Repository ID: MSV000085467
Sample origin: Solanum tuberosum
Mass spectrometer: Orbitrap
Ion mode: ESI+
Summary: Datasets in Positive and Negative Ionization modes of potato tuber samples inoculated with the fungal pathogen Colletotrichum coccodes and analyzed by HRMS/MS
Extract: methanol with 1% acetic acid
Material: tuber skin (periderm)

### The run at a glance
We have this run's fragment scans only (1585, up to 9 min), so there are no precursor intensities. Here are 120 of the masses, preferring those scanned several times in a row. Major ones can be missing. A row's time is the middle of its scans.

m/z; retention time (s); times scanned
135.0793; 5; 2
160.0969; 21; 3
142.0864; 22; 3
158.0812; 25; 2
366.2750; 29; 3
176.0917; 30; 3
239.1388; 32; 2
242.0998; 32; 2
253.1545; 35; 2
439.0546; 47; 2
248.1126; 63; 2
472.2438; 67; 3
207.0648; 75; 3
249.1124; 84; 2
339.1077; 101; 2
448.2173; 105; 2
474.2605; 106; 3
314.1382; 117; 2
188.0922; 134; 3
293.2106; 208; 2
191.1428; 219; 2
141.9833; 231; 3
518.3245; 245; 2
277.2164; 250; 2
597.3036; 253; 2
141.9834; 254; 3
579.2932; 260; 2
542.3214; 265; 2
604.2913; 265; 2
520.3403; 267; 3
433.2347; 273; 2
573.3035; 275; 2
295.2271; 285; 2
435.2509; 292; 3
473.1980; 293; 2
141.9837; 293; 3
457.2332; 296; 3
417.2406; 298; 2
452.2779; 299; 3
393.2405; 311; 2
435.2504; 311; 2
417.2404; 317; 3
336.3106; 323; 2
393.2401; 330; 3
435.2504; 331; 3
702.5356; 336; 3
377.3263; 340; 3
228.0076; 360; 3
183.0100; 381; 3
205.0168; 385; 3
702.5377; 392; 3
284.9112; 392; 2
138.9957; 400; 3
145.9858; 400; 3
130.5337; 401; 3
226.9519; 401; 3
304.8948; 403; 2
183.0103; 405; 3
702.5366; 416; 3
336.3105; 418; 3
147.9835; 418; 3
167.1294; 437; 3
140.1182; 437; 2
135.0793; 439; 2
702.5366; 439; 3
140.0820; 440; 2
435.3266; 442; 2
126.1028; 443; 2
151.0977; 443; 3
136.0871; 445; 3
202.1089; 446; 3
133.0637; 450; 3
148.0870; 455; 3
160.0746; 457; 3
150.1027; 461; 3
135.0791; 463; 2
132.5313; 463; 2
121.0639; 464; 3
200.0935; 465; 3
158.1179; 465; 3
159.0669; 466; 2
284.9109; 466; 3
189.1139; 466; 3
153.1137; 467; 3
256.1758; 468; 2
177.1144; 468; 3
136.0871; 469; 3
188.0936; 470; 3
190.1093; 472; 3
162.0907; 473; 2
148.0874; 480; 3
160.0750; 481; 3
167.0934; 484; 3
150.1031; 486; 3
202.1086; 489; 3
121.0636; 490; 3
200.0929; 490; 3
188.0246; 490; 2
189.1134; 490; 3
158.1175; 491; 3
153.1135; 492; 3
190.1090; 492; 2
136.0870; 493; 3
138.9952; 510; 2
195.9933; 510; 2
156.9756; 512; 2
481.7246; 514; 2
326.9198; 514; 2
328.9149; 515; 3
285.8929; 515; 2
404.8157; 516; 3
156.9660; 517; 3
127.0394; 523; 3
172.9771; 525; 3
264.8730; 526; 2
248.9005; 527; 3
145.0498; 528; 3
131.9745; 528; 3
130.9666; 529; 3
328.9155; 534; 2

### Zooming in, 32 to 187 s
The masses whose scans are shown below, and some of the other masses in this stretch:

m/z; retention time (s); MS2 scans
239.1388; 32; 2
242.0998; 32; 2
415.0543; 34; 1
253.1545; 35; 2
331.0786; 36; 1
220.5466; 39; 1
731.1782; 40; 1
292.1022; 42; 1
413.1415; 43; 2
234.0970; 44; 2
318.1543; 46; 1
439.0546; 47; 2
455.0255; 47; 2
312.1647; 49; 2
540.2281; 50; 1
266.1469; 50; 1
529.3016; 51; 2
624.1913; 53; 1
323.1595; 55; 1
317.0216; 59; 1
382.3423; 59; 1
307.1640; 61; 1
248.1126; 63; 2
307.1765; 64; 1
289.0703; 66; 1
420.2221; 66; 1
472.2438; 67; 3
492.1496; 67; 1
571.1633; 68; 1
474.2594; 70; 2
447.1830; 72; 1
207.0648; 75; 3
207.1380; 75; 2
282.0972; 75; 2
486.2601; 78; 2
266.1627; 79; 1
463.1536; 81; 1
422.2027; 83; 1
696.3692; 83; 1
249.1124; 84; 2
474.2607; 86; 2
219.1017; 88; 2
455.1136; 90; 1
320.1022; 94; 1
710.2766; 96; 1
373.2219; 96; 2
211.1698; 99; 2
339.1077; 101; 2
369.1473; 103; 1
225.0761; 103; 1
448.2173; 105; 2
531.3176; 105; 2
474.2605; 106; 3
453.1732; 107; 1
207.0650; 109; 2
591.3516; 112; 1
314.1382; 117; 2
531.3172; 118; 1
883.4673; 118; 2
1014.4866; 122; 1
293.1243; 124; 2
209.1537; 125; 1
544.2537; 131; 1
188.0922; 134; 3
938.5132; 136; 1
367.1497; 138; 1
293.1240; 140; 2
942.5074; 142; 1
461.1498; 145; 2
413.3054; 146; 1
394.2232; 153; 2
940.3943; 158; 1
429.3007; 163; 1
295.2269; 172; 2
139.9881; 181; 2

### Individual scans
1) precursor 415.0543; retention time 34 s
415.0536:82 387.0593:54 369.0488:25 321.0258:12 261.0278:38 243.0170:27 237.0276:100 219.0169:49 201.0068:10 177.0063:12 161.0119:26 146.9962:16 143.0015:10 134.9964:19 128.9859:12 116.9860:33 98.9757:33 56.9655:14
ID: Reads as metal adduct ion. Estimated probability 0.66.

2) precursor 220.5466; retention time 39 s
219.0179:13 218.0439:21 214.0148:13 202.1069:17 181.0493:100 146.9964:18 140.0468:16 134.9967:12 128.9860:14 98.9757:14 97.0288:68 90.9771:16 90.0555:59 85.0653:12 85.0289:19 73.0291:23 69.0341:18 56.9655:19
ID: Unknown.

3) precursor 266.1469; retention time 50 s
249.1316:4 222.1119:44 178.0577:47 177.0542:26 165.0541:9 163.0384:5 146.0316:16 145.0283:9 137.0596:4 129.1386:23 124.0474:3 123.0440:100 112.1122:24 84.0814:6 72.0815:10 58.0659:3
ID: Ion formula C15H21O4+; adduct and structure open. What was isolated is the M+1 isotope of that ion.

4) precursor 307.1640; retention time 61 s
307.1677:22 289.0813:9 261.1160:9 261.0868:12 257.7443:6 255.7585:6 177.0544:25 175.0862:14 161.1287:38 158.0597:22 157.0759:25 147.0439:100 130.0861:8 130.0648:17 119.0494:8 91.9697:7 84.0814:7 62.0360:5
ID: By mass alone: 157.0759 C10H9N2+, 130.0648 C9H8N+, 84.0814 C5H10N+. Ranked ion formulas (unconfirmed): C16H23N2O4+ 0.40.

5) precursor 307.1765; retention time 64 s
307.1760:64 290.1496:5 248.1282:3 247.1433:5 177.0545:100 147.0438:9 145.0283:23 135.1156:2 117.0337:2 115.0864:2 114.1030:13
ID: [M+H]+ of C15H22N4O3, probably Feruloyl agmatine, COc1cc(C=CC(=O)NCCCCNC(=N)N)ccc1O. Estimated probability 0.77.
Peaks: 114.1030: C5H12N3+ loss of C10H11NO3; 145.0283: C9H5O2+ loss of C6H18N4O; 147.0438: C9H7O2+ coumaroyl acylium; 177.0545: C10H9O3+ feruloyl acylium; 247.1433: C14H19N2O2+ loss of CH4N2O; 290.1496: C15H20N3O3+ loss of NH3; 307.1760: precursor
Ranked candidates for C15H22N4O3 [M+H]+: Feruloyl agmatine, COc1cc(C=CC(=O)NCCCCNC(=N)N)ccc1O, p=77%; something else, p=23%

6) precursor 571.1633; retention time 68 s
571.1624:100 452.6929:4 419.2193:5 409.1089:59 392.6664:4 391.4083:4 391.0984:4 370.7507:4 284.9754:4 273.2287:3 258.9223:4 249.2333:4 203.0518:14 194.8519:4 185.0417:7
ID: Losses from the precursor: C6H10O5 to 409.1089. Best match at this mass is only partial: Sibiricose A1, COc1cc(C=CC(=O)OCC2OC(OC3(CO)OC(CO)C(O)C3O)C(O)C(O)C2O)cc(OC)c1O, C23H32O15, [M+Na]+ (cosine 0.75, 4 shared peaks).

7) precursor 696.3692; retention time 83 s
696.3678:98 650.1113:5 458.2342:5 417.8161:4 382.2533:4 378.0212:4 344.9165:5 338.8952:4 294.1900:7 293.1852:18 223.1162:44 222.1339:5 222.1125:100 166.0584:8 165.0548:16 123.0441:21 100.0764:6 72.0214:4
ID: Likely formula C37H50N4O9 ([M+H]+, ion C37H51N4O9+). What was isolated is the M+1 isotope of that ion. Estimated probability 0.89.

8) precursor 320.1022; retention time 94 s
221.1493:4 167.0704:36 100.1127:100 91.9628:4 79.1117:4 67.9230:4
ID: By mass alone: 100.1127 C6H14N+. Ranked ion formulas (unconfirmed): C9H24NO7P2+ 0.27; C18H14N3O3+ 0.16.

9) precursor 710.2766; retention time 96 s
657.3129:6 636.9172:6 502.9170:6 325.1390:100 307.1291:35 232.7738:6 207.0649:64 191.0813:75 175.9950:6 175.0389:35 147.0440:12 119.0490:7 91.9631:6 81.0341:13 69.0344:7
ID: By mass alone: 81.0341 C5H5O+, 69.0344 C4H5O+.

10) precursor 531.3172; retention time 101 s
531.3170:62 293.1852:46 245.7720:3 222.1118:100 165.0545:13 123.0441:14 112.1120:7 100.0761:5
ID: [M+H]+ of C28H42N4O6, probably Kukoamine A, O=C(CCc1ccc(O)c(O)c1)NCCCNCCCCNCCCNC(=O)CCc1ccc(O)c(O)c1. Estimated probability 0.82.
Peaks: 100.0761: C5H10NO+; 112.1120: C7H14N+; 123.0441: C7H7O2+; 165.0545: C9H9O3+; 293.1852: C16H25N2O3+; 531.3170: precursor
Ranked candidates for C28H42N4O6 [M+H]+: Kukoamine A, O=C(CCc1ccc(O)c(O)c1)NCCCNCCCCNCCCNC(=O)CCc1ccc(O)c(O)c1, p=82%; Kukoamine B, NCCCN(CCCCNCCCNC(=O)CCc1ccc(O)c(O)c1)C(=O)CCc1ccc(O)c(O)c1, p=14%; something else, p=4%

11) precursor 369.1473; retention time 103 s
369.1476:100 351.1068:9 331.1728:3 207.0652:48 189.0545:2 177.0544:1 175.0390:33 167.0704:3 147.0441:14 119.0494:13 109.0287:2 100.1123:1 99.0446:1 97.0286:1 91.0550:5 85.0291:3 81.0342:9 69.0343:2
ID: By mass alone: 91.0550 C7H7+, 85.0291 C4H5O2+, 81.0342 C5H5O+. Ranked ion formulas (unconfirmed): C17H25N2O5S+ 0.15.

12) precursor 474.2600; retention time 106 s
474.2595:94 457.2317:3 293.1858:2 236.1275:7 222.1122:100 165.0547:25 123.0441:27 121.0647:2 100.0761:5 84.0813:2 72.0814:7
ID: [M+H]+ of C25H35N3O6, probably Di-dihydrocaffeoyl spermidine, O=C(CCc1ccc(O)c(O)c1)NCCCCNCCCNC(=O)CCc1ccc(O)c(O)c1. Estimated probability 0.82. Likely class: Phenols.
Peaks: 72.0814: C4H10N+; 100.0761: C5H10NO+; 123.0441: C7H7O2+; 165.0547: C9H9O3+; 222.1122: C12H16NO3+; 236.1275: C13H18NO3+; 474.2595: precursor
Ranked candidates for C25H35N3O6 [M+H]+: Di-dihydrocaffeoyl spermidine, O=C(CCc1ccc(O)c(O)c1)NCCCCNCCCNC(=O)CCc1ccc(O)c(O)c1, p=82%; NCCCCN(CCCNC(=O)CCc1ccc(O)c(O)c1)C(=O)CCc1ccc(O)c(O)c1, p=6%; NCCCNCCCCN(C(=O)CCc1ccc(O)c(O)c1)C(=O)CCc1ccc(O)c(O)c1, p=3%; NCCCN(CCCCNC(=O)CCc1ccc(O)c(O)c1)C(=O)CCc1ccc(O)c(O)c1, p=3%; something else, p=6%

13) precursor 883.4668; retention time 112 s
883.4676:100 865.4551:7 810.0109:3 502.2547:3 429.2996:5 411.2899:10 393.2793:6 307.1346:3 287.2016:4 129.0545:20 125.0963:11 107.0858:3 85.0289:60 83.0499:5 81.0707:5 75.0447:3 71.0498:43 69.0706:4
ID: Ion formula C45H71O17+; adduct and structure open. This scan alone may not settle the call. Estimated probability 0.91.
Peaks: 69.0706: C5H9+; 71.0498: C4H7O+; 75.0447: C3H7O2+; 81.0707: C6H9+; 83.0499: C5H7O+; 85.0289: C4H5O2+; 107.0858: C8H11+; 125.0963: C8H13O+; 129.0545: C6H9O3+; 287.2016: C19H27O2+; 307.1346: C20H19O3+; 393.2793: C27H37O2+; 411.2899: C27H39O3+; 429.2996: C27H41O4+; 865.4551: C45H69O16+ loss of H2O; 883.4676: precursor
Ranked candidates for C45H70O17 [M+H]+: CC1CCC2(OC1)OC1CC3C4C(=O)C=C5CC(OC6OC(CO)C(OC7OC(C)C(O)C(O)C7O)C(O)C6OC6OC(C)C(O)C(O)C6O)CCC5(C)C4CCC3(C)C1C2C, p=16%; CC1CCC2(OC1)OC1CC3C4CC=C5CC(OC6OC(CO)C(OC7OC(C)C(O)C(O)C7O)C(O)C6OC6OC(C)C(O)C(O)C6O)CCC5(C)C4CC(=O)C3(C)C1C2C, p=15%; CC(C(=O)CCC(C)CO)=C1C(=O)CC2C3CCC4=CC(OC5OC(CO)C(O)C(OC6OC(C)C(O)C(O)C6O)C5OC5OC(C)C(O)C(O)C5O)CCC4(C)C3CCC12C, p=3%; something else, p=66%

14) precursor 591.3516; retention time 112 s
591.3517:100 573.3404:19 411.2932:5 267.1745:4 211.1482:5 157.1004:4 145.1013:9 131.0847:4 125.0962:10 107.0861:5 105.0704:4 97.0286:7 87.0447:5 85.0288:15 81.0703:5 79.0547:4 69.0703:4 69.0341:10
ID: Likely formula C33H50O9 ([M+H]+, ion C33H51O9+). Estimated probability 0.86.
Peaks: 69.0341: C4H5O+; 69.0703: C5H9+; 79.0547: C6H7+; 81.0703: C6H9+; 85.0288: C4H5O2+; 87.0447: C4H7O2+; 97.0286: C5H5O2+; 105.0704: C8H9+; 107.0861: C8H11+; 125.0962: C8H13O+; 131.0847: C10H11+; 145.1013: C11H13+; 211.1482: C16H19+; 267.1745: C19H23O+; 573.3404: C33H49O8+ loss of H2O; 591.3517: precursor

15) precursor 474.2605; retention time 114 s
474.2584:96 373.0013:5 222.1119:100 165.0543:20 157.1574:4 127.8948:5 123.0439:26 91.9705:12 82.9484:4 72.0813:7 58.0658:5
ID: [M+H]+ of C25H35N3O6, probably Di-dihydrocaffeoyl spermidine, O=C(CCc1ccc(O)c(O)c1)NCCCCNCCCNC(=O)CCc1ccc(O)c(O)c1. Estimated probability 0.80. Likely class: Phenols.
Peaks: 58.0658: C3H8N+; 72.0813: C4H10N+; 123.0439: C7H7O2+; 165.0543: C9H9O3+; 222.1119: C12H16NO3+; 474.2584: precursor
Ranked candidates for C25H35N3O6 [M+H]+: Di-dihydrocaffeoyl spermidine, O=C(CCc1ccc(O)c(O)c1)NCCCCNCCCNC(=O)CCc1ccc(O)c(O)c1, p=80%; NCCCCN(CCCNC(=O)CCc1ccc(O)c(O)c1)C(=O)CCc1ccc(O)c(O)c1, p=6%; NCCCNCCCCN(C(=O)CCc1ccc(O)c(O)c1)C(=O)CCc1ccc(O)c(O)c1, p=3%; NCCCN(CCCCNC(=O)CCc1ccc(O)c(O)c1)C(=O)CCc1ccc(O)c(O)c1, p=3%; something else, p=8%

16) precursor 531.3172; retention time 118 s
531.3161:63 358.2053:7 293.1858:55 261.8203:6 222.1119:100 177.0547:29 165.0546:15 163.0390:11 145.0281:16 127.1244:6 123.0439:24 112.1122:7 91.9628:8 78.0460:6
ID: [M+H]+ of C28H42N4O6, probably Kukoamine A, O=C(CCc1ccc(O)c(O)c1)NCCCNCCCCNCCCNC(=O)CCc1ccc(O)c(O)c1. Estimated probability 0.79.
Peaks: 112.1122: C7H14N+; 123.0439: C7H7O2+; 145.0281: C9H5O2+; 163.0390: C9H7O3+; 165.0546: C9H9O3+; 177.0547: C10H9O3+; 222.1119: C12H16NO3+; 293.1858: C16H25N2O3+; 531.3161: precursor
Ranked candidates for C28H42N4O6 [M+H]+: Kukoamine A, O=C(CCc1ccc(O)c(O)c1)NCCCNCCCCNCCCNC(=O)CCc1ccc(O)c(O)c1, p=79%; Kukoamine B, NCCCN(CCCCNCCCNC(=O)CCc1ccc(O)c(O)c1)C(=O)CCc1ccc(O)c(O)c1, p=14%; something else, p=7%

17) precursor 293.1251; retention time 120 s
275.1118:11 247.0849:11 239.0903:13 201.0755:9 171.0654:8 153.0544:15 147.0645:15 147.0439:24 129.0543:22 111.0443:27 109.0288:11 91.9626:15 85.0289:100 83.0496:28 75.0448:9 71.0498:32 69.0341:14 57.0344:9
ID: Best ion formula, uncertain: C12H21O8+. This scan alone may not settle the call. Estimated probability 0.82.
Peaks: 57.0344: C3H5O+; 69.0341: C4H5O+; 71.0498: C4H7O+; 75.0448: C3H7O2+; 83.0496: C5H7O+; 85.0289: C4H5O2+; 109.0288: C6H5O2+; 111.0443: C6H7O2+ loss of C6H14O6; 129.0543: C6H9O3+ loss of C6H12O5; 147.0439: C9H7O2+; 147.0645: C6H11O4+ loss of C6H10O4; 153.0544: C8H9O3+; 171.0654: C8H11O4+ loss of C4H10O4; 201.0755: C9H13O5+ loss of C3H8O3; 239.0903: C12H15O5+ loss of 3 H2O; 275.1118: C12H19O7+ loss of H2O

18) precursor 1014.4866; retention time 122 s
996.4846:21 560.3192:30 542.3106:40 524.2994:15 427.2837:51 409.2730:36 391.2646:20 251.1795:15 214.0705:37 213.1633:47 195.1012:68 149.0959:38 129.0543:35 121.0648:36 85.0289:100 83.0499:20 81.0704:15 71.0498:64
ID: By mass alone: 85.0289 C4H5O2+, 83.0499 C5H7O+, 81.0704 C6H9+, 71.0498 C4H7O+.

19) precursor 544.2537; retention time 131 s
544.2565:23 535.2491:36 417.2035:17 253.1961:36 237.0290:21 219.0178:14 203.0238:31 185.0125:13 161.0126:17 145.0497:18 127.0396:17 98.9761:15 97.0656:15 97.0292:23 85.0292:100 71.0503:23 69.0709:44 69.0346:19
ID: By mass alone: 127.0396 C6H7O3+, 97.0656 C6H9O+, 97.0292 C5H5O2+, 85.0292 C4H5O2+, 71.0503 C4H7O+, 69.0709 C5H9+, 69.0346 C4H5O+.

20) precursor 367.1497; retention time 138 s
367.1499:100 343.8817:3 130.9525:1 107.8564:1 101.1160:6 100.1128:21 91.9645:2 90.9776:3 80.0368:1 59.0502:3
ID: By mass alone: 100.1128 C6H14N+, 59.0502 C3H7O+. Ranked ion formulas (unconfirmed): C17H23N2O7+ 0.11.

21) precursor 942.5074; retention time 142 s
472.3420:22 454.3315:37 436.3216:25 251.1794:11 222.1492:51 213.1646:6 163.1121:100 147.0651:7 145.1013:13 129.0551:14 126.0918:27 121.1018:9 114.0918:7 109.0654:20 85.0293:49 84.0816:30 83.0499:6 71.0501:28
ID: By mass alone: 145.1013 C11H13+, 121.1018 C9H13+, 109.0654 C7H9O+, 85.0293 C4H5O2+, 84.0816 C5H10N+, 83.0499 C5H7O+, 71.0501 C4H7O+.

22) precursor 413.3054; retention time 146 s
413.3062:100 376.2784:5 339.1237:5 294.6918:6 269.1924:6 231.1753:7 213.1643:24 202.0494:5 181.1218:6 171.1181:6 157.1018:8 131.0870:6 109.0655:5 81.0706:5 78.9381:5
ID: Best ion formula, uncertain: C27H41O3+. Estimated probability 0.73.
Peaks: 81.0706: C6H9+; 109.0655: C7H9O+; 157.1018: C12H13+; 171.1181: C13H15+; 181.1218: C11H17O2+; 213.1643: C16H21+; 231.1753: C16H23O+ loss of C11H18O2; 376.2784: C27H36O+•; 413.3062: precursor
Ranked candidates: CC1CCC2(OC1)OC1CC3C4=CC=C5CC(O)CCC5(C)C4CCC3(C)C1C2C as [M+H]+, p=16%; Calcipotriol, C=C1C(=CC=C2CCCC3(C)C2CCC3C(C)C=CC(O)C2CC2)CC(O)CC1O as [M+H]+, p=9%; Ruscogenin, CC1CCC2(OC1)OC1CC3C4CC=C5CC(O)CC(O)C5(C)C4CCC3(C)C1C2C as [M+H-H2O]+, p=7%; CC1COC23OC4CC5C6CCC7CC(=O)CCC7(C)C6CCC5(C)C4C2(C)C3C1 as [M+H]+, p=5%; something else, p=63%

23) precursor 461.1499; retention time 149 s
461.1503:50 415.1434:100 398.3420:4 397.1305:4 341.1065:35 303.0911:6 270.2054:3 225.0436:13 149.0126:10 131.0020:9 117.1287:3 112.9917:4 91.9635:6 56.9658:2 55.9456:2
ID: Losses from the precursor: CH2O2 to 415.1434. Ranked ion formulas (unconfirmed): C21H25N4O6S+ 0.17.

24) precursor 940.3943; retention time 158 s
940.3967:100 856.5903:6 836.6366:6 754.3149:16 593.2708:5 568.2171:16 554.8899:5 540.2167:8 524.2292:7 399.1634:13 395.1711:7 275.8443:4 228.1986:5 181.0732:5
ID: Likely formula C48H55N9O10 ([M+Na]+, ion C48H55N9NaO10+). This ion alone may not settle the call. Estimated probability 0.70.

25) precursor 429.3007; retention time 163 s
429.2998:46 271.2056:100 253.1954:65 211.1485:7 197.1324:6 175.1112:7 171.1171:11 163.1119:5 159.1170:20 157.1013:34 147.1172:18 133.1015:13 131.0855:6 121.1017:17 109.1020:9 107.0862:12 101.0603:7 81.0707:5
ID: Likely formula C27H40O4 ([M+H]+, ion C27H41O4+). Estimated probability 0.83.
Peaks: 81.0707: C6H9+; 101.0603: C5H9O2+; 107.0862: C8H11+; 109.1020: C8H13+; 121.1017: C9H13+; 131.0855: C10H11+; 133.1015: C10H13+; 147.1172: C11H15+; 157.1013: C12H13+; 159.1170: C12H15+; 163.1119: C11H15O+; 171.1171: C13H15+; 175.1112: C12H15O+; 197.1324: C15H17+; 211.1485: C16H19+; 253.1954: C19H25+ loss of C8H16O4; 271.2056: C19H27O+ loss of C8H14O3; 429.2998: precursor

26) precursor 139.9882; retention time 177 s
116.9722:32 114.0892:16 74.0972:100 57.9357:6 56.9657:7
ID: Reads as inorganic or metal-containing ion. This scan alone may not settle the call. Estimated probability 0.74.

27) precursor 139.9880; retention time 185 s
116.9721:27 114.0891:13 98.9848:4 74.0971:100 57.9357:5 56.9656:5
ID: Reads as inorganic or metal-containing ion. This scan alone may not settle the call. Estimated probability 0.77.

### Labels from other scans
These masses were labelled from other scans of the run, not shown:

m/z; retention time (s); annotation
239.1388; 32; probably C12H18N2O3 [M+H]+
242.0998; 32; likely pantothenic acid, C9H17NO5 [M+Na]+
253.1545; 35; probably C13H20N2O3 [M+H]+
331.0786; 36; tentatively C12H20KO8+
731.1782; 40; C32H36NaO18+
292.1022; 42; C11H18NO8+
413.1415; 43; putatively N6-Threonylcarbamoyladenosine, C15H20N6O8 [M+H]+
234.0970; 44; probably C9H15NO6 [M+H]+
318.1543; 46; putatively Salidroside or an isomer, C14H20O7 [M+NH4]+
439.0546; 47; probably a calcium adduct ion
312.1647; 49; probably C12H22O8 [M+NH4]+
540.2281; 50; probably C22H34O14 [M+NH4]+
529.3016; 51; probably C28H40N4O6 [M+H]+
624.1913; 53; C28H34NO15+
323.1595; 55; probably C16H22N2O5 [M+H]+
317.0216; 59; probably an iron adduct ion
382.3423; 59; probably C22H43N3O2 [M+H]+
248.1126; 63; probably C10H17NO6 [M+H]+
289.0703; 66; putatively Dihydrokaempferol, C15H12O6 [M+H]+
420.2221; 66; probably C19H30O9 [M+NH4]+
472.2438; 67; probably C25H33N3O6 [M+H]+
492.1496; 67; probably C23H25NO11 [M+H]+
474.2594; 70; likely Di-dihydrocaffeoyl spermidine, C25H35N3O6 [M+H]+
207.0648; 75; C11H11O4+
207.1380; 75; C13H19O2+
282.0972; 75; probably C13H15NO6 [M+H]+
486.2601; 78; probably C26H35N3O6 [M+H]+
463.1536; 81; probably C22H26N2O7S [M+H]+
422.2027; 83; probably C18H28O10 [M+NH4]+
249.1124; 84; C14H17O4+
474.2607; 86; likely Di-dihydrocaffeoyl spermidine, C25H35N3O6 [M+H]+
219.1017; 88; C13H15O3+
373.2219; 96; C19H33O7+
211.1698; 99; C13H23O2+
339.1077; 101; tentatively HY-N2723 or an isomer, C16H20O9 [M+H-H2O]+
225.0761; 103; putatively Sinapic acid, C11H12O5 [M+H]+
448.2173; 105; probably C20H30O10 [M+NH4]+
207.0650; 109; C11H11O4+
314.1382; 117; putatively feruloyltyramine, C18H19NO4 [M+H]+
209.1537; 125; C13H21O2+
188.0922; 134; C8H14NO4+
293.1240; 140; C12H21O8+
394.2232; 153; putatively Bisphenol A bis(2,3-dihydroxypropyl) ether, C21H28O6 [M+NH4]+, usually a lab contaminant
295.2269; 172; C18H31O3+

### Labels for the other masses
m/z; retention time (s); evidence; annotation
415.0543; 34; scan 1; probably a metal adduct ion
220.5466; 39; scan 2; unknown
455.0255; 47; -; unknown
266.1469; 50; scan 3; perhaps an isotope peak of C15H21O4+
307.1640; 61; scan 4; unknown
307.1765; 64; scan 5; likely Feruloyl agmatine, C15H22N4O3 [M+H]+
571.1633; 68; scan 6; unknown
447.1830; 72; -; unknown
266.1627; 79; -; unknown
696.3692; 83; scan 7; perhaps an isotope peak of C37H51N4O9+
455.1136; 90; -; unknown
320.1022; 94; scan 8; unknown
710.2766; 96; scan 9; unknown
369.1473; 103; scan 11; unknown
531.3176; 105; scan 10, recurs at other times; likely Kukoamine A, C28H42N4O6 [M+H]+ (perhaps background, or a peak's tail)
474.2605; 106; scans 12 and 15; likely Di-dihydrocaffeoyl spermidine, C25H35N3O6 [M+H]+
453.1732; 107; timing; probably [M+Na]+ of the molecule that gives 448.2173 (C20H30O10)
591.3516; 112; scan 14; probably C33H50O9 [M+H]+
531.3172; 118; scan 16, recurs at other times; likely Kukoamine A, C28H42N4O6 [M+H]+ (perhaps background, or a peak's tail)
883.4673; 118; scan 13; probably C45H71O17+
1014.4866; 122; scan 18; unknown
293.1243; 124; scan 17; tentatively C12H21O8+
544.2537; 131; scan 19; unknown
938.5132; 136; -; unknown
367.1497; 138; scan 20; unknown
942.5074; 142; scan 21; unknown
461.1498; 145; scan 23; unknown
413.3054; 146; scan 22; tentatively C27H41O3+
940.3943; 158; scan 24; probably C48H55N9O10 [M+Na]+
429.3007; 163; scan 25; probably C27H40O4 [M+H]+
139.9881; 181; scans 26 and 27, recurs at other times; probably an inorganic or metal-containing ion (perhaps background, or a peak's tail)

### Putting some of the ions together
- At 105 s, 2 masses probably come from one molecule, C20H30O10: 448.2173 [M+NH4]+ and 453.1732 [M+Na]+.